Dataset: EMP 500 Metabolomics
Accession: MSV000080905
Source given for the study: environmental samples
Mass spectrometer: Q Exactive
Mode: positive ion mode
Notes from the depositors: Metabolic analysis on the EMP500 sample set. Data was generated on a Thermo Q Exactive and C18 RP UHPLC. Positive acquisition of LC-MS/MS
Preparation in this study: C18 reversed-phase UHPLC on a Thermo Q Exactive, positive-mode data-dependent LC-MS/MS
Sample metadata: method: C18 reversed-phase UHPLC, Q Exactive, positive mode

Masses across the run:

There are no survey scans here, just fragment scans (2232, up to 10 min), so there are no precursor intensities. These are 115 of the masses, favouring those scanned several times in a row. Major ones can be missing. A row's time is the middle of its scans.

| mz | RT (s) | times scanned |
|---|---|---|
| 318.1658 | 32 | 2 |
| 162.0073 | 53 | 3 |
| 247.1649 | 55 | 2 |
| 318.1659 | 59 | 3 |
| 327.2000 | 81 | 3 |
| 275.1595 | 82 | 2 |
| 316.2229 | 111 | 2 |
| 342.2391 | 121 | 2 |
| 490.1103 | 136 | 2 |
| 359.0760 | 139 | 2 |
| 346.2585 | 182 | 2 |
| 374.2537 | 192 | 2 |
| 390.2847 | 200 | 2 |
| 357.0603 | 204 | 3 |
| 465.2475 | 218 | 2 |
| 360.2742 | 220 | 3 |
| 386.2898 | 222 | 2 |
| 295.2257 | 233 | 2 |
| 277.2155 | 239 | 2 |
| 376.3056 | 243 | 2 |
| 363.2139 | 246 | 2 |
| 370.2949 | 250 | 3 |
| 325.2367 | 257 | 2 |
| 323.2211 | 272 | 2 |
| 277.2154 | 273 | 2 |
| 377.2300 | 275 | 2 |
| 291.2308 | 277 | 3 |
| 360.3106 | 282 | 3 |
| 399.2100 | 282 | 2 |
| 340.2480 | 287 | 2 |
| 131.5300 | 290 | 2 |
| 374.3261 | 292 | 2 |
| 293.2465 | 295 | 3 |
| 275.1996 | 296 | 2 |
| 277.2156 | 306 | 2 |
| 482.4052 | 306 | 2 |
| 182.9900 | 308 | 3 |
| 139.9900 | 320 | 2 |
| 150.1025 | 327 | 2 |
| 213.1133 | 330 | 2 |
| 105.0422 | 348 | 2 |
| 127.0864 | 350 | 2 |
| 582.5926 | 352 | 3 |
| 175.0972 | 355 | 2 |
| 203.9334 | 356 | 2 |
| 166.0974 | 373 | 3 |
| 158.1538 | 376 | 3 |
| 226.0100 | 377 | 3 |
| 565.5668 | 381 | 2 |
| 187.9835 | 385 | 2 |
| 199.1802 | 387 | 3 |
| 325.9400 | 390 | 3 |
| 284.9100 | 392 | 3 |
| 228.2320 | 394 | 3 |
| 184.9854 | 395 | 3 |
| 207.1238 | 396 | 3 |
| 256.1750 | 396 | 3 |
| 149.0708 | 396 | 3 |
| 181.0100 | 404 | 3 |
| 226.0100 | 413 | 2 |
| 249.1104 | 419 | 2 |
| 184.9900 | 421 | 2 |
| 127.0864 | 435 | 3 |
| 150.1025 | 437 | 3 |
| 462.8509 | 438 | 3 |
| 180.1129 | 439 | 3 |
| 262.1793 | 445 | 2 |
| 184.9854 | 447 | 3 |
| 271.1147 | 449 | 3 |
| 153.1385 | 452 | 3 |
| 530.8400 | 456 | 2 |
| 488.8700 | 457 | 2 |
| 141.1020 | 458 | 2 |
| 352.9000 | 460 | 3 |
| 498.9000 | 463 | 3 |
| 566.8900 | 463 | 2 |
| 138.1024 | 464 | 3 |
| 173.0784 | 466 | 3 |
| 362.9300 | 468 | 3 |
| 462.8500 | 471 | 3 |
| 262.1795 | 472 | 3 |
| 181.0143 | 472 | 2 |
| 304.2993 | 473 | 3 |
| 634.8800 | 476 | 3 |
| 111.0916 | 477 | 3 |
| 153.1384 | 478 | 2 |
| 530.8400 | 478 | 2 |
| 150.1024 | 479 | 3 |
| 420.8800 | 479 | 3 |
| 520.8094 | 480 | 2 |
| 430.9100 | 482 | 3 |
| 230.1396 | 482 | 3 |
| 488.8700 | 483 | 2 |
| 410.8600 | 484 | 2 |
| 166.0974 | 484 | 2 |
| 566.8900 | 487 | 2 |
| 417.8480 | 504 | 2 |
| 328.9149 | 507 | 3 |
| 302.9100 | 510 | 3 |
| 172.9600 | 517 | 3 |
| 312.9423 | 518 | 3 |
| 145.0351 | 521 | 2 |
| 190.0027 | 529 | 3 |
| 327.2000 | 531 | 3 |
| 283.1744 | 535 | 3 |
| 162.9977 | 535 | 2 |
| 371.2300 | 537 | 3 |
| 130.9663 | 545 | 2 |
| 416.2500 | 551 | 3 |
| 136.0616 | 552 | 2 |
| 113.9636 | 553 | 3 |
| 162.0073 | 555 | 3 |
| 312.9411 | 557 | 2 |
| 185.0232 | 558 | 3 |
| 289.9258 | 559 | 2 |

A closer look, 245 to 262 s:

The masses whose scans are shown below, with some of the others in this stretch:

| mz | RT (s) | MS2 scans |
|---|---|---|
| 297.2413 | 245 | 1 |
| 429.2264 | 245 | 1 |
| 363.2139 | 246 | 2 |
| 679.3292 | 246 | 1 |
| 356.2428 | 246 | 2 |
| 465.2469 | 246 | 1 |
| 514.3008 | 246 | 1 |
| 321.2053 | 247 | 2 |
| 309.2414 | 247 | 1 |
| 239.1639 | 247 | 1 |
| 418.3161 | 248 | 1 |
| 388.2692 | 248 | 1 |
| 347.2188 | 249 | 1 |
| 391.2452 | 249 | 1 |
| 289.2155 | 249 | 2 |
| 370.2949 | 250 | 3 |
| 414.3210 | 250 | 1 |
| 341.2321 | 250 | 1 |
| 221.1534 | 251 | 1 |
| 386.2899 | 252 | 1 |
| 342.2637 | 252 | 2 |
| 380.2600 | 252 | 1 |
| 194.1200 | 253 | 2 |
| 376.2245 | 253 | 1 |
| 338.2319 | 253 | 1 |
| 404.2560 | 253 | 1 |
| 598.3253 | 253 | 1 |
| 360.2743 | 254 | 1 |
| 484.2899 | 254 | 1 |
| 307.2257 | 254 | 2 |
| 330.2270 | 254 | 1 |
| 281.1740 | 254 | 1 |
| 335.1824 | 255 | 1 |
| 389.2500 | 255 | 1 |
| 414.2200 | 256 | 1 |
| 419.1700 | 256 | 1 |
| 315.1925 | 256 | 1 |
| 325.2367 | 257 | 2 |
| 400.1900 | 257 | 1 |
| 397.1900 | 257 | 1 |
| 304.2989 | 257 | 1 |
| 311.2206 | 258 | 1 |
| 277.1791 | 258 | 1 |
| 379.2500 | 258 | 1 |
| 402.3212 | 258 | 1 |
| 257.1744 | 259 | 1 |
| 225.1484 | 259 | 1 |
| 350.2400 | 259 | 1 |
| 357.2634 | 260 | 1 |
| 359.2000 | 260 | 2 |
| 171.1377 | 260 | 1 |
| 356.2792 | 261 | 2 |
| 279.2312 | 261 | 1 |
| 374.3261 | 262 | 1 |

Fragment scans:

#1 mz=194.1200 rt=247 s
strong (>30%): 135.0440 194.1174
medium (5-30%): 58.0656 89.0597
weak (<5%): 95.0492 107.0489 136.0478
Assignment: Likely formula C11H15NO2 ([M+H]+, ion C11H16NO2+).
Assigned peaks:
  58.0656: C3H8N+
  107.0489: C7H7O+ (loss of C4H9NO)
  135.0440: C8H7O2+ (loss of C3H9N)
  194.1174: C11H16NO2+ precursor
Possible structures for C11H15NO2 [M+H]+ (probability):
  0.20 Butyl 4-aminobenzoate, CCCCOC(=O)c1ccc(N)cc1
  0.04 pentyl pyridine-4-carboxylate, CCCCCOC(=O)c1ccncc1
  0.76 none of these

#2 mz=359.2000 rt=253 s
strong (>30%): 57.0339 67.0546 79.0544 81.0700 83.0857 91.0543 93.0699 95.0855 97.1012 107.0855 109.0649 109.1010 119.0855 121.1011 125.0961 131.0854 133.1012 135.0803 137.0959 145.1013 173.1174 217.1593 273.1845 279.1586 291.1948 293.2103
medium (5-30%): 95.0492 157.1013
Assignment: Ion formula probably C20H32KO3+.
Assigned peaks:
  57.0339: C3H5O+
  67.0546: C5H7+
  79.0544: C6H7+
  81.0700: C6H9+
  83.0857: C6H11+
  91.0543: C7H7+
  93.0699: C7H9+
  95.0492: C6H7O+
  95.0855: C7H11+
  97.1012: C7H13+
  107.0855: C8H11+
  109.0649: C7H9O+
  109.1010: C8H13+
  119.0855: C9H11+
  121.1011: C9H13+
  125.0961: C8H13O+
  131.0854: C10H11+
  133.1012: C10H13+
  135.0803: C9H11O+
  137.0959: C9H13O+
  145.1013: C11H13+
  157.1013: C12H13+
  173.1174: C9H17O3+
  217.1593: C15H21O+
  273.1845: C18H25O2+
  291.1948: C18H27O3+ (loss of C2H5K)
  293.2103: C18H29O3+ (loss of C2H3K)

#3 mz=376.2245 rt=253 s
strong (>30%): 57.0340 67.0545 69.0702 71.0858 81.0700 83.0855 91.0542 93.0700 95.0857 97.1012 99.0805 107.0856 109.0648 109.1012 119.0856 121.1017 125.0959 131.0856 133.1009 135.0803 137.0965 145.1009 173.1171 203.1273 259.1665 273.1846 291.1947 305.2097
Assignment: Ion formula probably C23H31NNaO2+. Another ion of the same compound would help confirm this.
Assigned peaks:
  57.0340: C3H5O+
  67.0545: C5H7+
  69.0702: C5H9+
  71.0858: C5H11+
  81.0700: C6H9+
  83.0855: C6H11+
  91.0542: C7H7+
  93.0700: C7H9+
  95.0857: C7H11+
  97.1012: C7H13+
  99.0805: C6H11O+
  107.0856: C8H11+
  109.0648: C7H9O+
  109.1012: C8H13+
  119.0856: C9H11+
  121.1017: C9H13+
  125.0959: C8H13O+
  131.0856: C10H11+
  133.1009: C10H13+
  135.0803: C9H11O+
  137.0965: C9H13O+
  145.1009: C11H13+
  259.1665: C15H24NaO2+
  273.1846: C18H25O2+
  291.1947: C19H26NNa+•
  305.2097: C20H28NNa+•

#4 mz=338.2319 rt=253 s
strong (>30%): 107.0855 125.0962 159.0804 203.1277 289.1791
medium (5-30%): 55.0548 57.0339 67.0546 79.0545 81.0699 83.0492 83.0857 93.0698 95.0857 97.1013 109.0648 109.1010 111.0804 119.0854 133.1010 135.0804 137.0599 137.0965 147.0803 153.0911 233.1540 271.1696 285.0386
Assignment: Likely formula C19H28O4 ([M+NH4]+, ion C19H32NO4+).
Assigned peaks:
  55.0548: C4H7+
  57.0339: C3H5O+
  67.0546: C5H7+
  79.0545: C6H7+
  81.0699: C6H9+
  83.0492: C5H7O+
  83.0857: C6H11+
  93.0698: C7H9+
  95.0857: C7H11+
  97.1013: C7H13+
  107.0855: C8H11+
  109.0648: C7H9O+
  109.1010: C8H13+
  111.0804: C7H11O+
  119.0854: C9H11+
  125.0962: C8H13O+
  133.1010: C10H13+
  135.0804: C9H11O+
  137.0599: C8H9O2+
  137.0965: C9H13O+
  147.0803: C10H11O+
  153.0911: C9H13O2+
  159.0804: C11H11O+
  203.1277: C10H19O4+
  233.1540: C15H21O2+
  271.1696: C18H23O2+
  289.1791: C18H25O3+

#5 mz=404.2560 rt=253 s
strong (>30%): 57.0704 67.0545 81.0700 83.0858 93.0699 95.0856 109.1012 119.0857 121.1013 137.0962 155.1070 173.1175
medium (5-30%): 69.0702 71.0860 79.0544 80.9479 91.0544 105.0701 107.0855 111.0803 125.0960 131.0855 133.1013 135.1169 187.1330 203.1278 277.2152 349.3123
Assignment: Fragments with one fitting formula: 155.1070 C9H15O2+, 135.1169 C10H15+, 133.1013 C10H13+, 131.0855 C10H11+, 121.1013 C9H13+, 119.0857 C9H11+, 109.1012 C8H13+, 107.0855 C8H11+, 105.0701 C8H9+, 95.0856 C7H11+, 93.0699 C7H9+, 91.0544 C7H7+, 83.0858 C6H11+, 81.0700 C6H9+, 79.0544 C6H7+, 71.0860 C5H11+, 69.0702 C5H9+, 67.0545 C5H7+, 57.0704 C4H9+. Often a marker: 91.0544 (benzyl or tropylium); isomers are possible.

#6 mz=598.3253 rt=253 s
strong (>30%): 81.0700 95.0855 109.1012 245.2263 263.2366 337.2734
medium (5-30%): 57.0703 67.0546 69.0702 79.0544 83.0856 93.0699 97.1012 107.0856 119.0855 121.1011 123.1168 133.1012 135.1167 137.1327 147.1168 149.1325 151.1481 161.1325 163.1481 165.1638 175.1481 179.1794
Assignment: A weak lead: SQMG 18:2, C27H48O11S, [M+NH4]+.
Assigned peaks:
  57.0703: C4H9+
  67.0546: C5H7+
  69.0702: C5H9+
  79.0544: C6H7+
  81.0700: C6H9+
  83.0856: C6H11+
  93.0699: C7H9+
  95.0855: C7H11+
  97.1012: C7H13+
  107.0856: C8H11+
  109.1012: C8H13+
  119.0855: C9H11+
  121.1011: C9H13+
  123.1168: C9H15+
  133.1012: C10H13+
  135.1167: C10H15+
  137.1327: C10H17+
  147.1168: C11H15+
  149.1325: C11H17+
  151.1481: C11H19+
  161.1325: C12H17+
  163.1481: C12H19+
  165.1638: C12H21+
  175.1481: C13H19+
  179.1794: C13H23+
  245.2263: C18H29+
  263.2366: C18H31O+
  337.2734: C21H37O3+

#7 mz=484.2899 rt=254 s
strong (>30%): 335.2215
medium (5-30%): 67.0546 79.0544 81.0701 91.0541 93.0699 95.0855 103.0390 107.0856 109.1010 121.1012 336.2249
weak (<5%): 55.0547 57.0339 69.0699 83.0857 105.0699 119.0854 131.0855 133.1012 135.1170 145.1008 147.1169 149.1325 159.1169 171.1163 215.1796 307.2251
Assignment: Likely formula C25H38O8 ([M+NH4]+, ion C25H42NO8+).
Assigned peaks:
  57.0339: C3H5O+
  67.0546: C5H7+
  79.0544: C6H7+
  81.0701: C6H9+
  91.0541: C7H7+
  93.0699: C7H9+
  95.0855: C7H11+
  103.0390: C4H7O3+
  105.0699: C8H9+
  107.0856: C8H11+
  109.1010: C8H13+
  119.0854: C9H11+
  121.1012: C9H13+
  133.1012: C10H13+
  335.2215: C20H31O4+

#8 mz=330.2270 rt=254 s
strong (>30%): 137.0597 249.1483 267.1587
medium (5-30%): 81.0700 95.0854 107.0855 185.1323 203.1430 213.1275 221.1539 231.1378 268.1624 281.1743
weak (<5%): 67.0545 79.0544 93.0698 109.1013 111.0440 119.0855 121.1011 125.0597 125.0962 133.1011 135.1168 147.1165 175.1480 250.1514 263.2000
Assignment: Likely formula C17H28O5 ([M+NH4]+, ion C17H32NO5+).
Assigned peaks:
  81.0700: C6H9+
  95.0854: C7H11+
  107.0855: C8H11+
  111.0440: C6H7O2+
  125.0962: C8H13O+
  137.0597: C8H9O2+
  175.1480: C13H19+
  185.1323: C14H17+
  203.1430: C14H19O+
  213.1275: C15H17O+
  221.1539: C14H21O2+
  231.1378: C15H19O2+
  249.1483: C15H21O3+
  267.1587: C15H23O4+
  281.1743: C16H25O4+
Possible structures for C17H28O5 [M+NH4]+ (probability):
  0.30 methyl 9-(2-methoxy-3,4-dimethyl-5-oxofuran-2-yl)nonanoate, COC(=O)CCCCCCCCC1(OC)OC(=O)C(C)=C1C
  0.08 dimethyl 2-(2-oxocyclododecyl)propanedioate, COC(=O)C(C(=O)OC)C1CCCCCCCCCCC1=O
  0.62 none of these

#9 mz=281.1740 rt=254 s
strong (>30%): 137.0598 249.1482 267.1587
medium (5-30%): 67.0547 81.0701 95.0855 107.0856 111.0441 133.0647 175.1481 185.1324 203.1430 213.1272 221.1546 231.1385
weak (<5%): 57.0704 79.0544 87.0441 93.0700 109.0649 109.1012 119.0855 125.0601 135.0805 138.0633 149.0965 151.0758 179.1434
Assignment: Likely formula C16H24O4 ([M+H]+, ion C16H25O4+).
Assigned peaks:
  67.0547: C5H7+
  79.0544: C6H7+
  81.0701: C6H9+
  95.0855: C7H11+
  107.0856: C8H11+
  109.1012: C8H13+
  111.0441: C6H7O2+
  119.0855: C9H11+
  125.0601: C7H9O2+
  133.0647: C9H9O+
  137.0598: C8H9O2+
  175.1481: C13H19+
  185.1324: C14H17+
  203.1430: C14H19O+ (loss of C2H6O3)
  213.1272: C15H17O+
  221.1546: C14H21O2+ (loss of C2H4O2)
  231.1385: C15H19O2+
  249.1482: C15H21O3+ (loss of CH4O)
  267.1587: C15H23O4+ (loss of CH2)

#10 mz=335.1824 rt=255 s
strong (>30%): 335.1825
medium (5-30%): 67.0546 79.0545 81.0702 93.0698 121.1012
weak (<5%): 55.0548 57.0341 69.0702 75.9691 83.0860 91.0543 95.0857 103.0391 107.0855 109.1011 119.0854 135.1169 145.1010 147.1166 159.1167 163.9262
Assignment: Elutes with scan 8, and the two masses fit one molecule, C17H28O5, as [M+NH4]+ there and [M+Na]+ here. So this ion is probably C17H28NaO5+.
Assigned peaks:
  55.0548: C4H7+
  57.0341: C3H5O+
  67.0546: C5H7+
  69.0702: C5H9+
  79.0545: C6H7+
  81.0702: C6H9+
  83.0860: C6H11+
  91.0543: C7H7+
  93.0698: C7H9+
  95.0857: C7H11+
  103.0391: C4H7O3+
  107.0855: C8H11+
  109.1011: C8H13+
  119.0854: C9H11+
  121.1012: C9H13+
  135.1169: C10H15+
  145.1010: C11H13+
  147.1166: C11H15+
  159.1167: C12H15+
  335.1825: C17H28NaO5+ precursor

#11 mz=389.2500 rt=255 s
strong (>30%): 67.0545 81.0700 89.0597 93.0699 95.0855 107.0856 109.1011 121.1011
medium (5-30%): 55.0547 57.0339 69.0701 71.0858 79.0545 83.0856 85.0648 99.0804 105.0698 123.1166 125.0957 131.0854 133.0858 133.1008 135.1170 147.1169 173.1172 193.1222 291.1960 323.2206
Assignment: Fragments with one fitting formula: 147.1169 C11H15+, 135.1170 C10H15+, 133.1008 C10H13+, 131.0854 C10H11+, 123.1166 C9H15+, 121.1011 C9H13+, 109.1011 C8H13+, 107.0856 C8H11+, 105.0698 C8H9+, 95.0855 C7H11+, 93.0699 C7H9+, 89.0597 C4H9O2+, 83.0856 C6H11+, 81.0700 C6H9+, 79.0545 C6H7+, 71.0858 C5H11+, 69.0701 C5H9+, 67.0545 C5H7+, 57.0339 C3H5O+, 55.0547 C4H7+. Often a marker: 89.0597 (polyethylene glycol unit); isomers are possible. Tentative formulas, best first: C20H37O7+ 0.29.

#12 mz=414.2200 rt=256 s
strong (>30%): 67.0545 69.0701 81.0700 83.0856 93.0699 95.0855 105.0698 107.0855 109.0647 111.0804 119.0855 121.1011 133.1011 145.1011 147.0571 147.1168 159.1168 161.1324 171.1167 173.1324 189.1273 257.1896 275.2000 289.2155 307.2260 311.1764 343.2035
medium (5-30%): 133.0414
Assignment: Ion formula probably C23H32N3O2S+.
Assigned peaks:
  67.0545: C5H7+
  69.0701: C5H9+
  81.0700: C6H9+
  83.0856: C6H11+
  93.0699: C7H9+
  95.0855: C7H11+
  105.0698: C8H9+
  107.0855: C8H11+
  109.0647: C7H9O+
  111.0804: C7H11O+
  119.0855: C9H11+
  121.1011: C9H13+
  133.1011: C10H13+
  145.1011: C11H13+
  147.1168: C11H15+
  159.1168: C12H15+
  161.1324: C12H17+
  171.1167: C13H15+
  173.1324: C13H17+
  189.1273: C13H17O+
  257.1896: C18H25O+
  275.2000: C18H27O2+
  289.2155: C19H29O2+
  307.2260: C17H29N3O2+•
  311.1764: C19H23N2O2+
  343.2035: C23H25N3+•

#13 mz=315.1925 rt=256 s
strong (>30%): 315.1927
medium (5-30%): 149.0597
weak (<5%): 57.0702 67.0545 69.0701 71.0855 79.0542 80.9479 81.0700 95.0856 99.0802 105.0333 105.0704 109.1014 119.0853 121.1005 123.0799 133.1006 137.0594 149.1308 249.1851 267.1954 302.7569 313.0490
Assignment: Fragments with one fitting formula: 109.1014 C8H13+, 81.0700 C6H9+, 67.0545 C5H7+.

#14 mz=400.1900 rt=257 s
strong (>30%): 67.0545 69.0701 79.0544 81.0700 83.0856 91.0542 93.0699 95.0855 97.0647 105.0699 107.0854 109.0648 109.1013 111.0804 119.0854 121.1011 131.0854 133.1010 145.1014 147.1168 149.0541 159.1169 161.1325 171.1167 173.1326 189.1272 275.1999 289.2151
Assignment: Fragments with one fitting formula: 173.1326 C13H17+, 171.1167 C13H15+, 161.1325 C12H17+, 159.1169 C12H15+, 147.1168 C11H15+, 145.1014 C11H13+, 133.1010 C10H13+, 131.0854 C10H11+, 121.1011 C9H13+, 119.0854 C9H11+, 109.1013 C8H13+, 107.0854 C8H11+, 105.0699 C8H9+, 95.0855 C7H11+, 93.0699 C7H9+, 91.0542 C7H7+, 83.0856 C6H11+, 81.0700 C6H9+, 79.0544 C6H7+, 69.0701 C5H9+, 67.0545 C5H7+. Often a marker: 91.0542 (benzyl or tropylium); isomers are possible.

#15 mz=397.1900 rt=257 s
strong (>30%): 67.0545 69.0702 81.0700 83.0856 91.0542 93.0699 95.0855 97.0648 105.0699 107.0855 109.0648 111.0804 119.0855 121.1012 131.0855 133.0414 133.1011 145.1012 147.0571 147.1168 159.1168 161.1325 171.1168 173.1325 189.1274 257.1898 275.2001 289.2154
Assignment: Fragments with one fitting formula: 173.1325 C13H17+, 171.1168 C13H15+, 161.1325 C12H17+, 159.1168 C12H15+, 147.1168 C11H15+, 145.1012 C11H13+, 133.1011 C10H13+, 131.0855 C10H11+, 121.1012 C9H13+, 119.0855 C9H11+, 107.0855 C8H11+, 105.0699 C8H9+, 95.0855 C7H11+, 93.0699 C7H9+, 91.0542 C7H7+, 83.0856 C6H11+, 81.0700 C6H9+, 69.0702 C5H9+, 67.0545 C5H7+. Often a marker: 91.0542 (benzyl or tropylium); isomers are possible. Tentative formulas, best first: C25H30ClO2+ 0.21.

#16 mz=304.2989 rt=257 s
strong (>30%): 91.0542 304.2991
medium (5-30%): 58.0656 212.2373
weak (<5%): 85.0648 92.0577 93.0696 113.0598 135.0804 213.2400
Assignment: Tentatively Benzododecinium, CCCCCCCCCCCC[N+](C)(C)Cc1ccccc1 or a related isomer (C21H38N, [M]+). Class: Benzene and substituted derivatives.
Assigned peaks:
  58.0656: C3H8N+
  91.0542: C7H7+
  212.2373: C14H30N+ (loss of C7H8)
  304.2991: C21H38N+ precursor

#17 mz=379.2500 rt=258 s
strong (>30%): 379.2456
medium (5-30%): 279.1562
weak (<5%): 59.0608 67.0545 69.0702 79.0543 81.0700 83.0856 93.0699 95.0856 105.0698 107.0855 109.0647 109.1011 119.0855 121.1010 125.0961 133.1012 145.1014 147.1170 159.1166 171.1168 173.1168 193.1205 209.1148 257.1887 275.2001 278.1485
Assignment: Composition C22H35O5+; not identified further. This scan alone may not settle the call.

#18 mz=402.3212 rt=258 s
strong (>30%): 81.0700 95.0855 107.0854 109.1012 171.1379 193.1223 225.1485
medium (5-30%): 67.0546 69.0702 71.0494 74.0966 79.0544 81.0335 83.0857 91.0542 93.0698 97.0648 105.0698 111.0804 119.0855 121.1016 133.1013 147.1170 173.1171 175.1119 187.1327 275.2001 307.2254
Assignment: Likely formula C22H40O5 ([M+NH4]+, ion C22H44NO5+). This scan alone may not settle the call.
Assigned peaks:
  67.0546: C5H7+
  69.0702: C5H9+
  71.0494: C4H7O+
  79.0544: C6H7+
  81.0335: C5H5O+
  81.0700: C6H9+
  83.0857: C6H11+
  91.0542: C7H7+
  93.0698: C7H9+
  95.0855: C7H11+
  97.0648: C6H9O+
  105.0698: C8H9+
  107.0854: C8H11+
  109.1012: C8H13+
  111.0804: C7H11O+
  119.0855: C9H11+
  121.1016: C9H13+
  133.1013: C10H13+
  147.1170: C11H15+
  171.1379: C10H19O2+
  173.1171: C9H17O3+
  175.1119: C12H15O+
  187.1327: C10H19O3+
  193.1223: C12H17O2+
  307.2254: C19H31O3+

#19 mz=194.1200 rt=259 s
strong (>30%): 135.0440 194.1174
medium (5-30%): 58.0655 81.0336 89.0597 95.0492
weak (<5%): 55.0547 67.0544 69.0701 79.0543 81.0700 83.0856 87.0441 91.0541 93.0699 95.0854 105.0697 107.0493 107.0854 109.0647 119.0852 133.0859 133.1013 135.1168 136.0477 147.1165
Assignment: Likely formula C11H15NO2 ([M+H]+, ion C11H16NO2+).
Assigned peaks:
  58.0655: C3H8N+
  67.0544: C5H7+
  79.0543: C6H7+
  81.0336: C5H5O+
  81.0700: C6H9+
  83.0856: C6H11+
  91.0541: C7H7+
  93.0699: C7H9+
  95.0492: C6H7O+ (loss of C5H9NO)
  107.0493: C7H7O+ (loss of C4H9NO)
  107.0854: C8H11+ (loss of C3H5NO2)
  133.1013: C10H13+ (loss of CH3NO2)
  135.0440: C8H7O2+ (loss of C3H9N)
  194.1174: C11H16NO2+ precursor
Possible structures for C11H15NO2 [M+H]+ (probability):
  0.20 Butyl 4-aminobenzoate, CCCCOC(=O)c1ccc(N)cc1
  0.04 pentyl pyridine-4-carboxylate, CCCCCOC(=O)c1ccncc1
  0.76 none of these

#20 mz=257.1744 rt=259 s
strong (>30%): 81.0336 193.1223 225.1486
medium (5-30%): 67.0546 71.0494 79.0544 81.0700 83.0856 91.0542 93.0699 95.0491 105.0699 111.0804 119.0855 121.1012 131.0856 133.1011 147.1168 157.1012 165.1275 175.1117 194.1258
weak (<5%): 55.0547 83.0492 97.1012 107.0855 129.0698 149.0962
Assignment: Likely formula C14H24O4 ([M+H]+, ion C14H25O4+).
Assigned peaks:
  55.0547: C4H7+
  67.0546: C5H7+
  71.0494: C4H7O+
  79.0544: C6H7+
  81.0336: C5H5O+
  81.0700: C6H9+
  83.0492: C5H7O+
  83.0856: C6H11+
  91.0542: C7H7+
  93.0699: C7H9+
  95.0491: C6H7O+
  97.1012: C7H13+
  105.0699: C8H9+
  107.0855: C8H11+
  111.0804: C7H11O+
  119.0855: C9H11+
  121.1012: C9H13+
  129.0698: C10H9+
  131.0856: C10H11+
  133.1011: C10H13+
  147.1168: C11H15+
  157.1012: C12H13+
  165.1275: C11H17O+ (loss of C3H8O3)
  175.1117: C12H15O+
  193.1223: C12H17O2+
  225.1486: C13H21O3+ (loss of CH4O)

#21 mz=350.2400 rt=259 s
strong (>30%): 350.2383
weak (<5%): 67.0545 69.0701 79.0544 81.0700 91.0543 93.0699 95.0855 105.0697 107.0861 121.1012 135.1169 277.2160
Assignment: Ion formula probably C21H33O4+. What was isolated is the M+1 isotope of that ion.

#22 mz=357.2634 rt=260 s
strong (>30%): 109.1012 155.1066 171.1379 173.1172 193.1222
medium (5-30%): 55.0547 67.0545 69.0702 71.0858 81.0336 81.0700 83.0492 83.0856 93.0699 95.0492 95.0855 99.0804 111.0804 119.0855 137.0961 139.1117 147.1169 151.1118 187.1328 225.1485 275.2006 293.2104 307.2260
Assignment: Ion formula probably C20H37O5+. Another ion of the same compound would help confirm this.
Assigned peaks:
  55.0547: C4H7+
  67.0545: C5H7+
  69.0702: C5H9+
  71.0858: C5H11+
  81.0336: C5H5O+
  81.0700: C6H9+
  83.0492: C5H7O+
  83.0856: C6H11+
  93.0699: C7H9+
  95.0492: C6H7O+
  95.0855: C7H11+
  99.0804: C6H11O+
  109.1012: C8H13+
  111.0804: C7H11O+
  119.0855: C9H11+
  137.0961: C9H13O+
  139.1117: C9H15O+
  147.1169: C11H15+
  151.1118: C10H15O+
  155.1066: C9H15O2+
  171.1379: C10H19O2+
  173.1172: C9H17O3+
  187.1328: C10H19O3+
  193.1222: C12H17O2+
  225.1485: C13H21O3+
  275.2006: C18H27O2+
  293.2104: C18H29O3+
  307.2260: C19H31O3+

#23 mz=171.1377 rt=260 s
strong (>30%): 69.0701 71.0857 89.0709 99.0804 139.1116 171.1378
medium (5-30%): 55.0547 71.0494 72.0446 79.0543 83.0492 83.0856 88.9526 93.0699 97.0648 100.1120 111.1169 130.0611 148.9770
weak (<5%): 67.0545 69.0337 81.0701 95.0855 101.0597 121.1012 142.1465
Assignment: Composition C10H19O2+; not identified further.
Assigned peaks:
  55.0547: C4H7+
  67.0545: C5H7+
  69.0337: C4H5O+
  69.0701: C5H9+
  71.0494: C4H7O+
  71.0857: C5H11+
  79.0543: C6H7+
  81.0701: C6H9+ (loss of C4H10O2)
  83.0492: C5H7O+ (loss of C5H12O)
  83.0856: C6H11+ (loss of C4H8O2)
  93.0699: C7H9+
  95.0855: C7H11+ (loss of C3H8O2)
  97.0648: C6H9O+ (loss of C4H10O)
  99.0804: C6H11O+ (loss of C4H8O)
  111.1169: C8H15+ (loss of C2H4O2)
  139.1116: C9H15O+ (loss of CH4O)
  171.1378: C10H19O2+ precursor

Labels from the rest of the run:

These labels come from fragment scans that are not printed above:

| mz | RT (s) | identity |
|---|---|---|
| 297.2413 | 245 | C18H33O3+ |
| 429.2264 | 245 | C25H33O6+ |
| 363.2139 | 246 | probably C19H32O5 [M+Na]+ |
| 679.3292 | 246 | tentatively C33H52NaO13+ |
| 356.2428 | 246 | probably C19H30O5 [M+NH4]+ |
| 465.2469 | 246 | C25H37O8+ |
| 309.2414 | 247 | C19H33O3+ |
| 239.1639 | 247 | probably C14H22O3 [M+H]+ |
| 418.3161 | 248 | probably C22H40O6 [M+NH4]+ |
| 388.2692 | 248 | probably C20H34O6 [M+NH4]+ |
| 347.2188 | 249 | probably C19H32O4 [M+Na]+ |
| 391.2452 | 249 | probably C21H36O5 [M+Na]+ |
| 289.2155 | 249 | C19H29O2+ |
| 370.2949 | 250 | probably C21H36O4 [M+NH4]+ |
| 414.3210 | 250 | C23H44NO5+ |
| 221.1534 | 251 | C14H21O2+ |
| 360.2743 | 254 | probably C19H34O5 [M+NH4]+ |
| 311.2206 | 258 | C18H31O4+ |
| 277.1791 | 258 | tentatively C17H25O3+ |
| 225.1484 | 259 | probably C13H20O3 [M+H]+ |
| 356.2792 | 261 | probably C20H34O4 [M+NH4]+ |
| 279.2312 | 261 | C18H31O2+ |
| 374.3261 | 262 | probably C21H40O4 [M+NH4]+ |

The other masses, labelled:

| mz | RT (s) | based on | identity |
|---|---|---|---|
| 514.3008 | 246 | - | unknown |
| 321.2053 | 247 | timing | probably [M+H-H2O]+ of the molecule that gives 356.2428 (C19H30O5) |
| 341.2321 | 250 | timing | probably [M+H]+ of the molecule that gives 363.2139 (C19H32O5) |
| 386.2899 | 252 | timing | probably [M+NH4]+ of the molecule that gives 391.2452 (C21H36O5) |
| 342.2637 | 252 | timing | probably [M+NH4]+ of the molecule that gives 347.2188 (C19H32O4) |
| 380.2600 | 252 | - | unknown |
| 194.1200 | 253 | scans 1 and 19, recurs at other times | probably C11H15NO2 [M+H]+ (perhaps background, or a peak's tail) |
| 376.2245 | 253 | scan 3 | tentatively C23H31NNaO2+ |
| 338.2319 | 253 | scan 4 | probably C19H28O4 [M+NH4]+ |
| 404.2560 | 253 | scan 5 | unknown |
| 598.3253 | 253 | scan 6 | tentatively SQMG 18:2, C27H48O11S [M+NH4]+ |
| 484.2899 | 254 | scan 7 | probably C25H38O8 [M+NH4]+ |
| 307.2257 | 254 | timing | probably [M+H-2H2O]+ of the molecule that gives 360.2743 (C19H34O5) |
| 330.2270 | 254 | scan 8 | probably C17H28O5 [M+NH4]+ |
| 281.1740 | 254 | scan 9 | probably C16H24O4 [M+H]+ |
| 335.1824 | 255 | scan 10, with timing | probably [M+Na]+ of the molecule that gives 330.2270 (C17H28O5) |
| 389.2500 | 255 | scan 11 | unknown |
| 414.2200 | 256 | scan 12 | tentatively C23H32N3O2S+ |
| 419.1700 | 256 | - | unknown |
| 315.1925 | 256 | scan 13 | unknown |
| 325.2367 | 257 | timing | probably [M+H-H2O]+ of the molecule that gives 360.2743 (C19H34O5) |
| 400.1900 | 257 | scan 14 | unknown |
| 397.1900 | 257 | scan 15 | unknown |
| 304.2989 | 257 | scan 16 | tentatively Benzododecinium or an isomer, C21H38N [M]+, usually a lab contaminant |
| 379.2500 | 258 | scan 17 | probably C22H35O5+ |
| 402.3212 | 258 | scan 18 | probably C22H40O5 [M+NH4]+ |
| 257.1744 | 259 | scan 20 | probably C14H24O4 [M+H]+ |
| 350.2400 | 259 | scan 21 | perhaps an isotope peak of C21H33O4+ |
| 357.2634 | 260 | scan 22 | tentatively C20H37O5+ |
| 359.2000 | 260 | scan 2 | tentatively C20H32KO3+ |
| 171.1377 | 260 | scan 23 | C10H19O2+ |

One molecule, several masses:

- At 246 s, 2 masses probably come from one molecule, C19H32O5: 363.2139 [M+Na]+ and 341.2321 [M+H]+.
- At 246 s, 2 masses probably come from one molecule, C19H30O5: 356.2428 [M+NH4]+ and 321.2053 [M+H-H2O]+.
- At 249 s, 2 masses probably come from one molecule, C19H32O4: 347.2188 [M+Na]+ and 342.2637 [M+NH4]+.
- At 249 s, 2 masses probably come from one molecule, C21H36O5: 391.2452 [M+Na]+ and 386.2899 [M+NH4]+.
- At 254 s, 3 masses probably come from one molecule, C19H34O5: 360.2743 [M+NH4]+, 325.2367 [M+H-H2O]+ and 307.2257 [M+H-2H2O]+.
- At 254 s, 2 masses probably come from one molecule, C17H28O5: 330.2270 [M+NH4]+ and 335.1824 [M+Na]+.